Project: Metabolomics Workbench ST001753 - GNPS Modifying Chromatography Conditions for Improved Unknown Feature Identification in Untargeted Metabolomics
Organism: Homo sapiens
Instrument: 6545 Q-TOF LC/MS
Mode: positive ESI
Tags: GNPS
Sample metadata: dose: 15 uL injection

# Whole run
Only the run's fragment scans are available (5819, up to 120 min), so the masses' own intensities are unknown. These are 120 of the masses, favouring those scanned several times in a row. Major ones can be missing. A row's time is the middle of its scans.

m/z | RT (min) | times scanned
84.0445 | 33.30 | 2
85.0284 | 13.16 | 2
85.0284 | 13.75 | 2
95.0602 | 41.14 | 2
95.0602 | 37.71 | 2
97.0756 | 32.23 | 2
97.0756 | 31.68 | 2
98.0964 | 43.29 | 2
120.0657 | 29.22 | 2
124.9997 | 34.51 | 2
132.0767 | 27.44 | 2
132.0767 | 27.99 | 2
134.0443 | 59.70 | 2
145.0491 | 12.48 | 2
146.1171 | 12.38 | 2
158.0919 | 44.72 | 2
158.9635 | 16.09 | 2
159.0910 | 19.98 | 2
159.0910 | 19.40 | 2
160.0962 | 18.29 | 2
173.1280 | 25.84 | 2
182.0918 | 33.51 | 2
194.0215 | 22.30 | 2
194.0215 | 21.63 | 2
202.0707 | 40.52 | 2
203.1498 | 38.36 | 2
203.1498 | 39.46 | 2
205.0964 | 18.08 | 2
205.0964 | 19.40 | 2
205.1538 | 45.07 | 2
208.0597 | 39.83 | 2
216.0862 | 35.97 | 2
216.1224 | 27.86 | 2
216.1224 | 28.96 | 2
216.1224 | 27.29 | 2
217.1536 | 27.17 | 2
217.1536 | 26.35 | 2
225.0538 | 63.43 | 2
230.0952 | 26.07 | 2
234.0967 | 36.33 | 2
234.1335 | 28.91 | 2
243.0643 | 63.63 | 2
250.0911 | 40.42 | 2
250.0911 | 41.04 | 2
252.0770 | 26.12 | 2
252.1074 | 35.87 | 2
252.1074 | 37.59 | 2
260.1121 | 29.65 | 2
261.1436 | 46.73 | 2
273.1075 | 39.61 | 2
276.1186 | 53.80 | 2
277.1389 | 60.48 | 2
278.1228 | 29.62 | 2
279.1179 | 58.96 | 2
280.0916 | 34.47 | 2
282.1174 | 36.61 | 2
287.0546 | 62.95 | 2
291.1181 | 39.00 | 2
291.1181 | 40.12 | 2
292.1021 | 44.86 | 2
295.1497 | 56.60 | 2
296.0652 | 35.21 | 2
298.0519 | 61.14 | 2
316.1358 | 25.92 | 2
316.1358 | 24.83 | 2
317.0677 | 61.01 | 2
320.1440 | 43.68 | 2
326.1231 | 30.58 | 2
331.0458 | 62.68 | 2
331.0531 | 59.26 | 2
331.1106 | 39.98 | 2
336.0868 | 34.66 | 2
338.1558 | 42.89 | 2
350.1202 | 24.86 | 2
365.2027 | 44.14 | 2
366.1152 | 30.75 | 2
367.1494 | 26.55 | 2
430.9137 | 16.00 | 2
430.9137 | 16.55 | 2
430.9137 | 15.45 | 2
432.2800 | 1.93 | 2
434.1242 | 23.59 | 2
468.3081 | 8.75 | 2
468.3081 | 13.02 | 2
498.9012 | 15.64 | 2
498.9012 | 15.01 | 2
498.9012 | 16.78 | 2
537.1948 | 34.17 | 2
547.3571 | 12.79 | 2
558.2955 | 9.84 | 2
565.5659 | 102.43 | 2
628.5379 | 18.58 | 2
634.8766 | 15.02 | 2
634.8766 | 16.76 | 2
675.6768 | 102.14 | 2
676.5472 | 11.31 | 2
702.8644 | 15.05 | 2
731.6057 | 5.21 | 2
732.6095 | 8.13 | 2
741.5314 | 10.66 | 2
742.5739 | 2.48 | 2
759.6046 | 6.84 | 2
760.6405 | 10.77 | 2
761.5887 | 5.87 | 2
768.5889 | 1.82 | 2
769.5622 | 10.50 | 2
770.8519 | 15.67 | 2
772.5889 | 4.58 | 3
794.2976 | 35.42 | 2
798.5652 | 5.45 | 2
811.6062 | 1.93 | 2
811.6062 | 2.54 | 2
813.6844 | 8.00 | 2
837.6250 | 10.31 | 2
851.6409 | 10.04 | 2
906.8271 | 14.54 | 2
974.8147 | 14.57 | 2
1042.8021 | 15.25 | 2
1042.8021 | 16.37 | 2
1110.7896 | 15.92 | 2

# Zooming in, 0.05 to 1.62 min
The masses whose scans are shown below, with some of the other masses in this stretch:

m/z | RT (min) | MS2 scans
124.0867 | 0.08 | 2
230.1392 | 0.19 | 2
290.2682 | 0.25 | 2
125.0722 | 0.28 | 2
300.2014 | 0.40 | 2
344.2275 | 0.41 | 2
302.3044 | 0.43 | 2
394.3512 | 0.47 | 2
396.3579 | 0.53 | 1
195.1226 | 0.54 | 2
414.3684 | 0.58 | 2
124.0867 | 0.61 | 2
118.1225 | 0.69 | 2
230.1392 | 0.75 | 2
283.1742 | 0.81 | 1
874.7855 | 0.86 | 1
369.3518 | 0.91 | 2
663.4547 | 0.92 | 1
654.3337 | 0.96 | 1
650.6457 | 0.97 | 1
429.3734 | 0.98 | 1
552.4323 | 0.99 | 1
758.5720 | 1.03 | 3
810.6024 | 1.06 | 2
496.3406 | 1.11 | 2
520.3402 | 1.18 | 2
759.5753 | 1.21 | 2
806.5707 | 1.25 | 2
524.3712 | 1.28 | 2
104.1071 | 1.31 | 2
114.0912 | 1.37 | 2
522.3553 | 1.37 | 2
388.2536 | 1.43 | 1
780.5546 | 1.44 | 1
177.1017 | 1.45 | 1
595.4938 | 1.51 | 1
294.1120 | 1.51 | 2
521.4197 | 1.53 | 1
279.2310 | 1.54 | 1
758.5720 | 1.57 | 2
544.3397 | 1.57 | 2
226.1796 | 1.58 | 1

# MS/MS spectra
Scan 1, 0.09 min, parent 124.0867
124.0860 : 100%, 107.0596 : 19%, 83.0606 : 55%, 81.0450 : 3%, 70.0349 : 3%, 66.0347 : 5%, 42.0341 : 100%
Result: Composition C6H10N3+; not identified further.
Peaks:
124.0860 C6H10N3+ (precursor)
107.0596 C6H7N2+
83.0606 C4H7N2+
66.0347 C4H4N+
42.0341 C2H4N+

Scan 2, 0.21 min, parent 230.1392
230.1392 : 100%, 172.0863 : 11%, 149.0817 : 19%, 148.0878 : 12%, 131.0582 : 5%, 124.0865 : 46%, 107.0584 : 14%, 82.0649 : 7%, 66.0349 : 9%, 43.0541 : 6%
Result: Composition C12H16N5+; not identified further.
Peaks:
230.1392 C12H16N5+ (precursor)
172.0863 C10H10N3+
149.0817 C7H9N4+
148.0878 C8H10N3+
124.0865 C6H10N3+
82.0649 C5H8N+
66.0349 C4H4N+
43.0541 C3H7+

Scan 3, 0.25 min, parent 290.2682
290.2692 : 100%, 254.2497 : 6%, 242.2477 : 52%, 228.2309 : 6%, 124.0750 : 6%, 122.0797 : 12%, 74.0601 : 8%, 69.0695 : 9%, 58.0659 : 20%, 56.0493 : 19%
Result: Likely formula C16H35NO3 ([M+H]+, ion C16H36NO3+).
Peaks:
290.2692 C16H36NO3+ (precursor)
242.2477 C15H32NO+
228.2309 C14H30NO+
74.0601 C3H8NO+
69.0695 C5H9+
58.0659 C3H8N+
56.0493 C3H6N+
Ranked candidates for C16H35NO3 [M+H]+:
N,N-bis(2-hydroxyethyl)dodecan-1-amine oxide, CCCCCCCCCCCC[N+]([O-])(CCO)CCO: 0.37
none of these: 0.63

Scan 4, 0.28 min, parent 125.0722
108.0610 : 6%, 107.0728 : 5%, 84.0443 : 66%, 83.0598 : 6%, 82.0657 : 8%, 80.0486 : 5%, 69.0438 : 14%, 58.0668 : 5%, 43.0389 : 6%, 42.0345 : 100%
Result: Composition C6H9N2O+; not identified further.
Peaks:
84.0443 C4H6NO+
83.0598 C4H7N2+
82.0657 C5H8N+
80.0486 C5H6N+
69.0438 C3H5N2+
42.0345 C2H4N+

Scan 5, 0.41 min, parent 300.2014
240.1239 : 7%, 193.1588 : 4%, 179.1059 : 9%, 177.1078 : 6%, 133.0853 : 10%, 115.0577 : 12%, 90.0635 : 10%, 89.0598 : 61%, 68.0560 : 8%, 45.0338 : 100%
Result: [M+NH4]+ of C12H26O7, probably Hexaethylene glycol, OCCOCCOCCOCCOCCOCCO.
Peaks:
133.0853 C6H13O3+
89.0598 C4H9O2+
45.0338 C2H5O+
Ranked candidates for C12H26O7 [M+NH4]+:
Hexaethylene glycol, OCCOCCOCCOCCOCCOCCO: 0.88
none of these: 0.12

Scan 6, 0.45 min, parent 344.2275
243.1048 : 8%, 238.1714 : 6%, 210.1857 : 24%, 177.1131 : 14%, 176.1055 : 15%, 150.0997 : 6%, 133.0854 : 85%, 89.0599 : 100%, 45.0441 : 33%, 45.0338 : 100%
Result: Composition C14H34NO8+; not identified further.
Peaks:
210.1857 C13H24NO+
177.1131 C8H17O4+
133.0854 C6H13O3+
89.0599 C4H9O2+
45.0338 C2H5O+

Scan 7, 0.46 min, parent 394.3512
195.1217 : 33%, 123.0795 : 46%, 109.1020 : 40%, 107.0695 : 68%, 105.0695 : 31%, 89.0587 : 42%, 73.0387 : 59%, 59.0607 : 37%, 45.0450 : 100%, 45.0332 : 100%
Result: Likely formula C21H44O5 ([M+NH4]+, ion C21H48NO5+). This scan alone may not settle the call.
Peaks:
195.1217 C8H19O5+
123.0795 C8H11O+
109.1020 C8H13+
107.0695 C4H11O3+
105.0695 C8H9+
45.0332 C2H5O+
Ranked candidates for C21H44O5 [M+NH4]+:
2-[2-[2-(2-tridecoxyethoxy)ethoxy]ethoxy]ethanol, CCCCCCCCCCCCCOCCOCCOCCOCCO: 0.13
CCCCCCCCCCCC(C)OCCOCCOCCOCCO (in silico): 0.03
none of these: 0.84

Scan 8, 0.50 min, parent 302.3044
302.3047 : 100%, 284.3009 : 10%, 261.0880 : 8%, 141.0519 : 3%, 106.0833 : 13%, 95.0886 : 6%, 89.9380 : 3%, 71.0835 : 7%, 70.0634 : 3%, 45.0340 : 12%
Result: Best ion formula, uncertain: C18H40NO2+.

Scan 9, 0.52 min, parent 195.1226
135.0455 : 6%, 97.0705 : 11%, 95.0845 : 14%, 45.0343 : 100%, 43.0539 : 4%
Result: Likely formula C8H18O5 ([M+H]+, ion C8H19O5+).
Peaks:
95.0845 C7H11+
45.0343 C2H5O+

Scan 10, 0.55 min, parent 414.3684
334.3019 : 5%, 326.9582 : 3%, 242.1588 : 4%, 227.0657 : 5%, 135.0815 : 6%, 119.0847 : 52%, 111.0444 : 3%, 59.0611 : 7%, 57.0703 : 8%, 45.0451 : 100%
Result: Tentative formulas, best first: C23H48N3O3+, score 0.54. The first would be C23H47N3O3 as [M+H]+. If C23H48N3O3+: assigned ions: 119.0847 C9H11+, 59.0611 C2H7N2+, 57.0703 C4H9+.

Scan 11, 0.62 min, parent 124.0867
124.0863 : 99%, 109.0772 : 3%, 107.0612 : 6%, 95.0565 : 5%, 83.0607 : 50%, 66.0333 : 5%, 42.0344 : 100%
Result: Composition C6H10N3+; not identified further.
Peaks:
124.0863 C6H10N3+ (precursor)
107.0612 C6H7N2+
83.0607 C4H7N2+
66.0333 C4H4N+
42.0344 C2H4N+

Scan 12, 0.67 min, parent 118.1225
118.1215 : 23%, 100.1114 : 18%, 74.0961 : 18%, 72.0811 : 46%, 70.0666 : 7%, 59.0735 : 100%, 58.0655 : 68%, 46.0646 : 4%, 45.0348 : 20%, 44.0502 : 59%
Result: [M+H]+ of C6H15NO, probably N,N-Diethylethanolamine, CCN(CC)CCO.
Peaks:
118.1215 C6H16NO+ (precursor)
100.1114 C6H14N+
74.0961 C4H12N+
72.0811 C4H10N+
58.0655 C3H8N+
46.0646 C2H8N+
44.0502 C2H6N+
Ranked candidates for C6H15NO [M+H]+:
N,N-Diethylethanolamine, CCN(CC)CCO: 0.80
none of these: 0.20

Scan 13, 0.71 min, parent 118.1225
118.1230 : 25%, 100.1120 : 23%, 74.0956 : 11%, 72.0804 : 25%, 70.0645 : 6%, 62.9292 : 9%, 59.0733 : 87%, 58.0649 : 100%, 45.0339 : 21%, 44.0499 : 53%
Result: Tentative: N,N-Diethylethanolamine (C6H15NO, [M+H]+), CCN(CC)CCO, or a close isomer.
Peaks:
118.1230 C6H16NO+ (precursor)
100.1120 C6H14N+
74.0956 C4H12N+
72.0804 C4H10N+
70.0645 C4H8N+
58.0649 C3H8N+
45.0339 C2H5O+
44.0499 C2H6N+

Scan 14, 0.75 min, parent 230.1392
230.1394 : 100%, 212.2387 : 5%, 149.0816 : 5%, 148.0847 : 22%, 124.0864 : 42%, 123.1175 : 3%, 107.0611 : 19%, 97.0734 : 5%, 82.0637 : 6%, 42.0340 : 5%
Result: Composition C12H16N5+; not identified further. This scan alone may not settle the call.
Peaks:
230.1394 C12H16N5+ (precursor)
149.0816 C7H9N4+
124.0864 C6H10N3+
107.0611 C6H7N2+
42.0340 C2H4N+

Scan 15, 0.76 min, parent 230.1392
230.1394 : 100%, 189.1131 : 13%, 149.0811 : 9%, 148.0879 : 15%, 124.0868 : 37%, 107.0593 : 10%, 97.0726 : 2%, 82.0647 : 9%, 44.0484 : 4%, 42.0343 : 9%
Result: Composition C12H16N5+; not identified further. Class: Diazines.
Peaks:
230.1394 C12H16N5+ (precursor)
189.1131 C10H13N4+
149.0811 C7H9N4+
148.0879 C8H10N3+
124.0868 C6H10N3+
107.0593 C6H7N2+
82.0647 C5H8N+
44.0484 C2H6N+
42.0343 C2H4N+

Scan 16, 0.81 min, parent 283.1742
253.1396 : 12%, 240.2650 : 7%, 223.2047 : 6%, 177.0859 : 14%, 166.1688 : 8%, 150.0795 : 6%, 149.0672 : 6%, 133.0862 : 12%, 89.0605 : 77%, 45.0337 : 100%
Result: [M+H]+ of C12H26O7: Hexaethylene glycol, OCCOCCOCCOCCOCCOCCO, or an isomer much like it.
Peaks:
133.0862 C6H13O3+
89.0605 C4H9O2+
45.0337 C2H5O+
Ranked candidates for C12H26O7 [M+H]+:
Hexaethylene glycol, OCCOCCOCCOCCOCCOCCO: 0.47
none of these: 0.53

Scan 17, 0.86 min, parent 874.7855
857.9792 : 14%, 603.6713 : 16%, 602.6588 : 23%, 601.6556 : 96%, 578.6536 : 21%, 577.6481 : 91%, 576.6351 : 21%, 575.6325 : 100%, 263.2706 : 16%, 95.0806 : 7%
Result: Composition C55H104NO6+; not identified further. This scan alone may not settle the call.

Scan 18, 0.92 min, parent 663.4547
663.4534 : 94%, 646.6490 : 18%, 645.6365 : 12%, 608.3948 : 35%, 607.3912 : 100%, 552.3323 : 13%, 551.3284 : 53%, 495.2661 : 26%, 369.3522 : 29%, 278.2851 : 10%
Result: Formula C42H63O4P, ion [M+H]+. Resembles Tris(2,4-di-tert-butylphenyl)phosphate (CC(C)(C)c1ccc(OP(=O)(Oc2ccc(C(C)(C)C)cc2C(C)(C)C)Oc2ccc(C(C)(C)C)cc2C(C)(C)C)c(C(C)(C)C)c1) but not peak for peak; possibly an isomer.
Peaks:
663.4534 C42H64O4P+ (precursor)
607.3912 C38H56O4P+
551.3284 C34H48O4P+
495.2661 C30H40O4P+

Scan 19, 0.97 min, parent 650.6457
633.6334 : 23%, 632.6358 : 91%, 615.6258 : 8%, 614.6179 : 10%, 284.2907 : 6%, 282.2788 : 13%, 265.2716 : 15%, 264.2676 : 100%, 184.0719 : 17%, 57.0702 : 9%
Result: [M+H]+ of Cer 18:1;O2/24:0, C42H83NO3 (rule-based lipid annotation). Double-bond positions are not determined.
Peaks:
632.6358 C42H82NO2+
282.2788 C18H36NO+
264.2676 C18H34N+
57.0702 C4H9+

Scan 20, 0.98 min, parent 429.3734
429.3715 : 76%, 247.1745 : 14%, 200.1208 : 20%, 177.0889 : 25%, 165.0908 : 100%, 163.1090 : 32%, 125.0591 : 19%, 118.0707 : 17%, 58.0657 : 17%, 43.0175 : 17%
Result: Composition C29H49O2+; not identified further.
Peaks:
429.3715 C29H49O2+ (precursor)
200.1208 C14H16O+•
165.0908 C10H13O2+
125.0591 C7H9O2+
43.0175 C2H3O+

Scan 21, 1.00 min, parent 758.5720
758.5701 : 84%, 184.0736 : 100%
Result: Likely formula C42H80NO8P ([M+H]+, ion C42H81NO8P+).
Peaks:
758.5701 C42H81NO8P+ (precursor)
184.0736 C5H15NO4P+

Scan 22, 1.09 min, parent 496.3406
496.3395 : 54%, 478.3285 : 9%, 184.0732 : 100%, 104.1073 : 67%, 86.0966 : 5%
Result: Fragments are those of a lysophosphatidylcholine. Mass fits LPC 16:0, C24H50NO7P, as [M+H]+. Branching and the place of the chain on the backbone are not determined.
Peaks:
496.3395 C24H51NO7P+ (precursor)
478.3285 C24H49NO6P+
184.0732 C5H15NO4P+
104.1073 C5H14NO+
86.0966 C5H12N+

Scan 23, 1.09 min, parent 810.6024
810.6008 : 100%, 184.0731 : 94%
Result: [M+H]+ of PC 38:4, C46H84NO8P.
Peaks:
810.6008 C46H85NO8P+ (precursor)
184.0731 C5H15NO4P+

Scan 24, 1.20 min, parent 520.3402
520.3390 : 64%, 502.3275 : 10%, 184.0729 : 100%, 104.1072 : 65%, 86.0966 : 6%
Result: Fragments are those of a lysophosphatidylcholine. Mass fits LPC 18:2, C26H50NO7P, as [M+H]+.
Peaks:
520.3390 C26H51NO7P+ (precursor)
502.3275 C26H49NO6P+
184.0729 C5H15NO4P+
104.1072 C5H14NO+
86.0966 C5H12N+

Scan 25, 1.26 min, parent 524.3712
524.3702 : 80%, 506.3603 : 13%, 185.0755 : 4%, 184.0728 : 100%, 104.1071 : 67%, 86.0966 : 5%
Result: Lipid: LPC 18:0 (C26H54NO7P, [M+H]+).
Peaks:
524.3702 C26H55NO7P+ (precursor)
506.3603 C26H53NO6P+
184.0728 C5H15NO4P+
104.1071 C5H14NO+
86.0966 C5H12N+

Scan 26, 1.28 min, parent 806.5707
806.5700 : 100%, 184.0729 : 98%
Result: [M+H]+ of PC 38:6, C46H80NO8P.
Peaks:
806.5700 C46H81NO8P+ (precursor)
184.0729 C5H15NO4P+

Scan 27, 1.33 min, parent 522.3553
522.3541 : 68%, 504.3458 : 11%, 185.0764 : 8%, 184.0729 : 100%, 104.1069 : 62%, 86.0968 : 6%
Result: [M+H]+ of LPC 18:1, C26H52NO7P (rule-based lipid annotation).
Peaks:
522.3541 C26H53NO7P+ (precursor)
504.3458 C26H51NO6P+
184.0729 C5H15NO4P+
104.1069 C5H14NO+
86.0968 C5H12N+

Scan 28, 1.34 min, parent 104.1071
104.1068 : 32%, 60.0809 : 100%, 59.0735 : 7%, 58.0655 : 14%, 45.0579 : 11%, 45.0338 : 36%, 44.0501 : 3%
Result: Choline, C5H14NO, [M]+, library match (level 2). SMILES C[N+](C)(C)CCO.
Peaks:
104.1068 C5H14NO+ (precursor)
60.0809 C3H10N+ protonated trimethylamine
58.0655 C3H8N+ dimethyliminium
45.0338 C2H5O+
44.0501 C2H6N+

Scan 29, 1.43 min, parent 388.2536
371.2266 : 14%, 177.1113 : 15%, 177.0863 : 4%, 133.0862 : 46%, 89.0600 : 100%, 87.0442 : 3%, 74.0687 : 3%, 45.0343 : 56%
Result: [M+NH4]+ of C16H34O9, probably Octaethylene glycol, OCCOCCOCCOCCOCCOCCOCCOCCO. Class: Organooxygen compounds.
Peaks:
371.2266 C16H35O9+
177.1113 C8H17O4+
133.0862 C6H13O3+
89.0600 C4H9O2+
45.0343 C2H5O+
Ranked candidates for C16H34O9 [M+NH4]+:
Octaethylene glycol, OCCOCCOCCOCCOCCOCCOCCOCCO: 0.87
none of these: 0.13

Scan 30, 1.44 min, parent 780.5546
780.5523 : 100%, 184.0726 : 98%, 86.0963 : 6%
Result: Likely formula C44H78NO8P ([M+H]+, ion C44H79NO8P+).
Peaks:
780.5523 C44H79NO8P+ (precursor)
184.0726 C5H15NO4P+
86.0963 C5H12N+

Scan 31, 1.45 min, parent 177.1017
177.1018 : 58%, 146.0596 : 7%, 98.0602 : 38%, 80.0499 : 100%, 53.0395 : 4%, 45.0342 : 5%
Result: Putatively cotinine (C10H12N2O, [M+H]+): n1cccc(C2CCC(=O)N2C)c1 Regioisomers cannot be ruled out by MS2.
Peaks:
177.1018 C10H13N2O+ (precursor)
146.0596 C9H8NO+
98.0602 C5H8NO+
80.0499 C5H6N+

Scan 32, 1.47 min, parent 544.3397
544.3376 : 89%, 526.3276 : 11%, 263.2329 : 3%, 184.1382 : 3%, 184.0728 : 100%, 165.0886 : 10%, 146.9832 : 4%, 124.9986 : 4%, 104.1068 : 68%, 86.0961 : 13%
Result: Tentatively the lipid LPC 20:4 (C28H50NO7P, [M+H]+).
Peaks:
544.3376 C28H51NO7P+ (precursor)
526.3276 C28H49NO6P+
184.0728 C5H15NO4P+
124.9986 C2H6O4P+
104.1068 C5H14NO+
86.0961 C5H12N+

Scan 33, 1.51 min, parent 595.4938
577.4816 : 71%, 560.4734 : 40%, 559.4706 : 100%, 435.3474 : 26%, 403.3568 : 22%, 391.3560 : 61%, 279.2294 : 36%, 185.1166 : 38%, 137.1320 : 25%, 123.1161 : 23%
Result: Best ion formula, uncertain: C36H67O6+.
Peaks:
577.4816 C36H65O5+
559.4706 C36H63O4+
435.3474 C27H47O4+
403.3568 C27H47O2+
391.3560 C26H47O2+
185.1166 C10H17O3+
137.1320 C10H17+
123.1161 C9H15+

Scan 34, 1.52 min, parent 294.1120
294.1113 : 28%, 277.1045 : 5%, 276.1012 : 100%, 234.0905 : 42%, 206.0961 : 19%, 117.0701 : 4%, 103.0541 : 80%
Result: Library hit: oxaprozin; C18H15NO3; [M+H]+; c1cccc(-c2nc(CCC(=O)O)oc2-c2ccccc2)c1.
Peaks:
294.1113 C18H16NO3+ (precursor)
276.1012 C18H14NO2+
234.0905 C16H12NO+
206.0961 C15H12N+
117.0701 C9H9+
103.0541 C8H7+

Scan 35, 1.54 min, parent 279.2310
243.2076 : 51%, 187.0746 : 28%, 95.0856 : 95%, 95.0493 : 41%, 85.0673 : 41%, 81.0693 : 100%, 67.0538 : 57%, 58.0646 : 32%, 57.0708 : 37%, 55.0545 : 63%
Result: Composition C18H31O2+; not identified further.
Peaks:
95.0856 C7H11+
95.0493 C6H7O+
81.0693 C6H9+
67.0538 C5H7+
57.0708 C4H9+
55.0545 C4H7+

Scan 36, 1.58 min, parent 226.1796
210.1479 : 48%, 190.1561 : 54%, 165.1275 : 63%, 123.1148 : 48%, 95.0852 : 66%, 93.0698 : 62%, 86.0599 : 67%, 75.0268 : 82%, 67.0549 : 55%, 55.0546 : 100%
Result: Composition C13H24NO2+; not identified further.
Peaks:
210.1479 C12H20NO2+
165.1275 C11H17O+
95.0852 C7H11+
93.0698 C7H9+
86.0599 C4H8NO+
67.0549 C5H7+
55.0546 C4H7+

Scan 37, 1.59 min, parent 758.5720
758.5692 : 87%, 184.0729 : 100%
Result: Likely formula C42H80NO8P ([M+H]+, ion C42H81NO8P+).
Peaks:
758.5692 C42H81NO8P+ (precursor)
184.0729 C5H15NO4P+

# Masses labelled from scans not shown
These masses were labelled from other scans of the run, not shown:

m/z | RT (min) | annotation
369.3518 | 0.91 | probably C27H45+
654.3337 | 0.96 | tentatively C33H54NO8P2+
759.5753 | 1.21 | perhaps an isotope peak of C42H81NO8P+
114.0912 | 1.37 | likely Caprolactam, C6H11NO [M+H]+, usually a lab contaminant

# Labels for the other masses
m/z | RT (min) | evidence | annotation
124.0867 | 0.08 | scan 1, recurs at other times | C6H10N3+ (perhaps background, or a peak's tail)
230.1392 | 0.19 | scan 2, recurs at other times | C12H16N5+ (perhaps background, or a peak's tail)
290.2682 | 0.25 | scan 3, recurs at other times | probably C16H35NO3 [M+H]+ (perhaps background, or a peak's tail)
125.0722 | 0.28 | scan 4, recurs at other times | C6H9N2O+ (perhaps background, or a peak's tail)
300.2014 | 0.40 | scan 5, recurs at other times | likely Hexaethylene glycol, C12H26O7 [M+NH4]+, usually a lab contaminant (perhaps background, or a peak's tail)
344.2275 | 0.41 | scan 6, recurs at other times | C14H34NO8+ (perhaps background, or a peak's tail)
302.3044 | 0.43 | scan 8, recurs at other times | tentatively C18H40NO2+ (perhaps background, or a peak's tail)
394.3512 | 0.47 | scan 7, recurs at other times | probably C21H44O5 [M+NH4]+ (perhaps background, or a peak's tail)
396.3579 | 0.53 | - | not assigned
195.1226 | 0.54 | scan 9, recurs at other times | probably C8H18O5 [M+H]+ (perhaps background, or a peak's tail)
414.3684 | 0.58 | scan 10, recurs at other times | not assigned (perhaps background, or a peak's tail)
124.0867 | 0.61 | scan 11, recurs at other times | C6H10N3+ (perhaps background, or a peak's tail)
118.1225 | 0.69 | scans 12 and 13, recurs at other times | likely N,N-Diethylethanolamine, C6H15NO [M+H]+, usually a lab contaminant (perhaps background, or a peak's tail)
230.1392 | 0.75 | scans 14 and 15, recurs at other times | probably C12H16N5+ (perhaps background, or a peak's tail)
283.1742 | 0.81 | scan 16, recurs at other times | Hexaethylene glycol or an isomer, C12H26O7 [M+H]+, usually a lab contaminant (perhaps background, or a peak's tail)
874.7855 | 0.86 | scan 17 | probably C55H104NO6+
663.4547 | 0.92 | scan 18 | tentatively Tris(2,4-di-tert-butylphenyl)phosphate or an isomer, C42H63O4P [M+H]+, usually a lab contaminant
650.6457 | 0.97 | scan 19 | Cer 18:1;O2/24:0, C42H83NO3 [M+H]+
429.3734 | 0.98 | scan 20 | C29H49O2+
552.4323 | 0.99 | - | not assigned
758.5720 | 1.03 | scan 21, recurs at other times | probably C42H80NO8P [M+H]+ (perhaps background, or a peak's tail)
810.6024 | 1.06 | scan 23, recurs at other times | PC 38:4, C46H84NO8P [M+H]+ (perhaps background, or a peak's tail)
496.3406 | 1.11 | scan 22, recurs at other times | LPC 16:0, C24H50NO7P [M+H]+ (perhaps background, or a peak's tail)
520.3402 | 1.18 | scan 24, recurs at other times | LPC 18:2, C26H50NO7P [M+H]+ (perhaps background, or a peak's tail)
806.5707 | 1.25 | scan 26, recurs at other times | PC 38:6, C46H80NO8P [M+H]+ (perhaps background, or a peak's tail)
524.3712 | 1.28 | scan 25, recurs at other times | LPC 18:0, C26H54NO7P [M+H]+ (perhaps background, or a peak's tail)
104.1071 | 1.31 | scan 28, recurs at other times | putatively Choline, C5H14NO [M]+ (perhaps background, or a peak's tail)
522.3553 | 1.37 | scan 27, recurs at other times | LPC 18:1, C26H52NO7P [M+H]+ (perhaps background, or a peak's tail)
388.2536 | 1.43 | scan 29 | likely Octaethylene glycol, C16H34O9 [M+NH4]+, usually a lab contaminant
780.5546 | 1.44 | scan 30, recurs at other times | probably C44H78NO8P [M+H]+ (perhaps background, or a peak's tail)
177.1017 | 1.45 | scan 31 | putatively cotinine, C10H12N2O [M+H]+
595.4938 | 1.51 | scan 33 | tentatively C36H67O6+
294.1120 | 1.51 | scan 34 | putatively oxaprozin, C18H15NO3 [M+H]+
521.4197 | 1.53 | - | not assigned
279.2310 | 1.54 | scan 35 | C18H31O2+
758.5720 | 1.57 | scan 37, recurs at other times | probably C42H80NO8P [M+H]+ (perhaps background, or a peak's tail)
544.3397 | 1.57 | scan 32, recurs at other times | tentatively LPC 20:4, C28H50NO7P [M+H]+ (perhaps background, or a peak's tail)
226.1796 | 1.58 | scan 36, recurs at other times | C13H24NO2+ (perhaps background, or a peak's tail)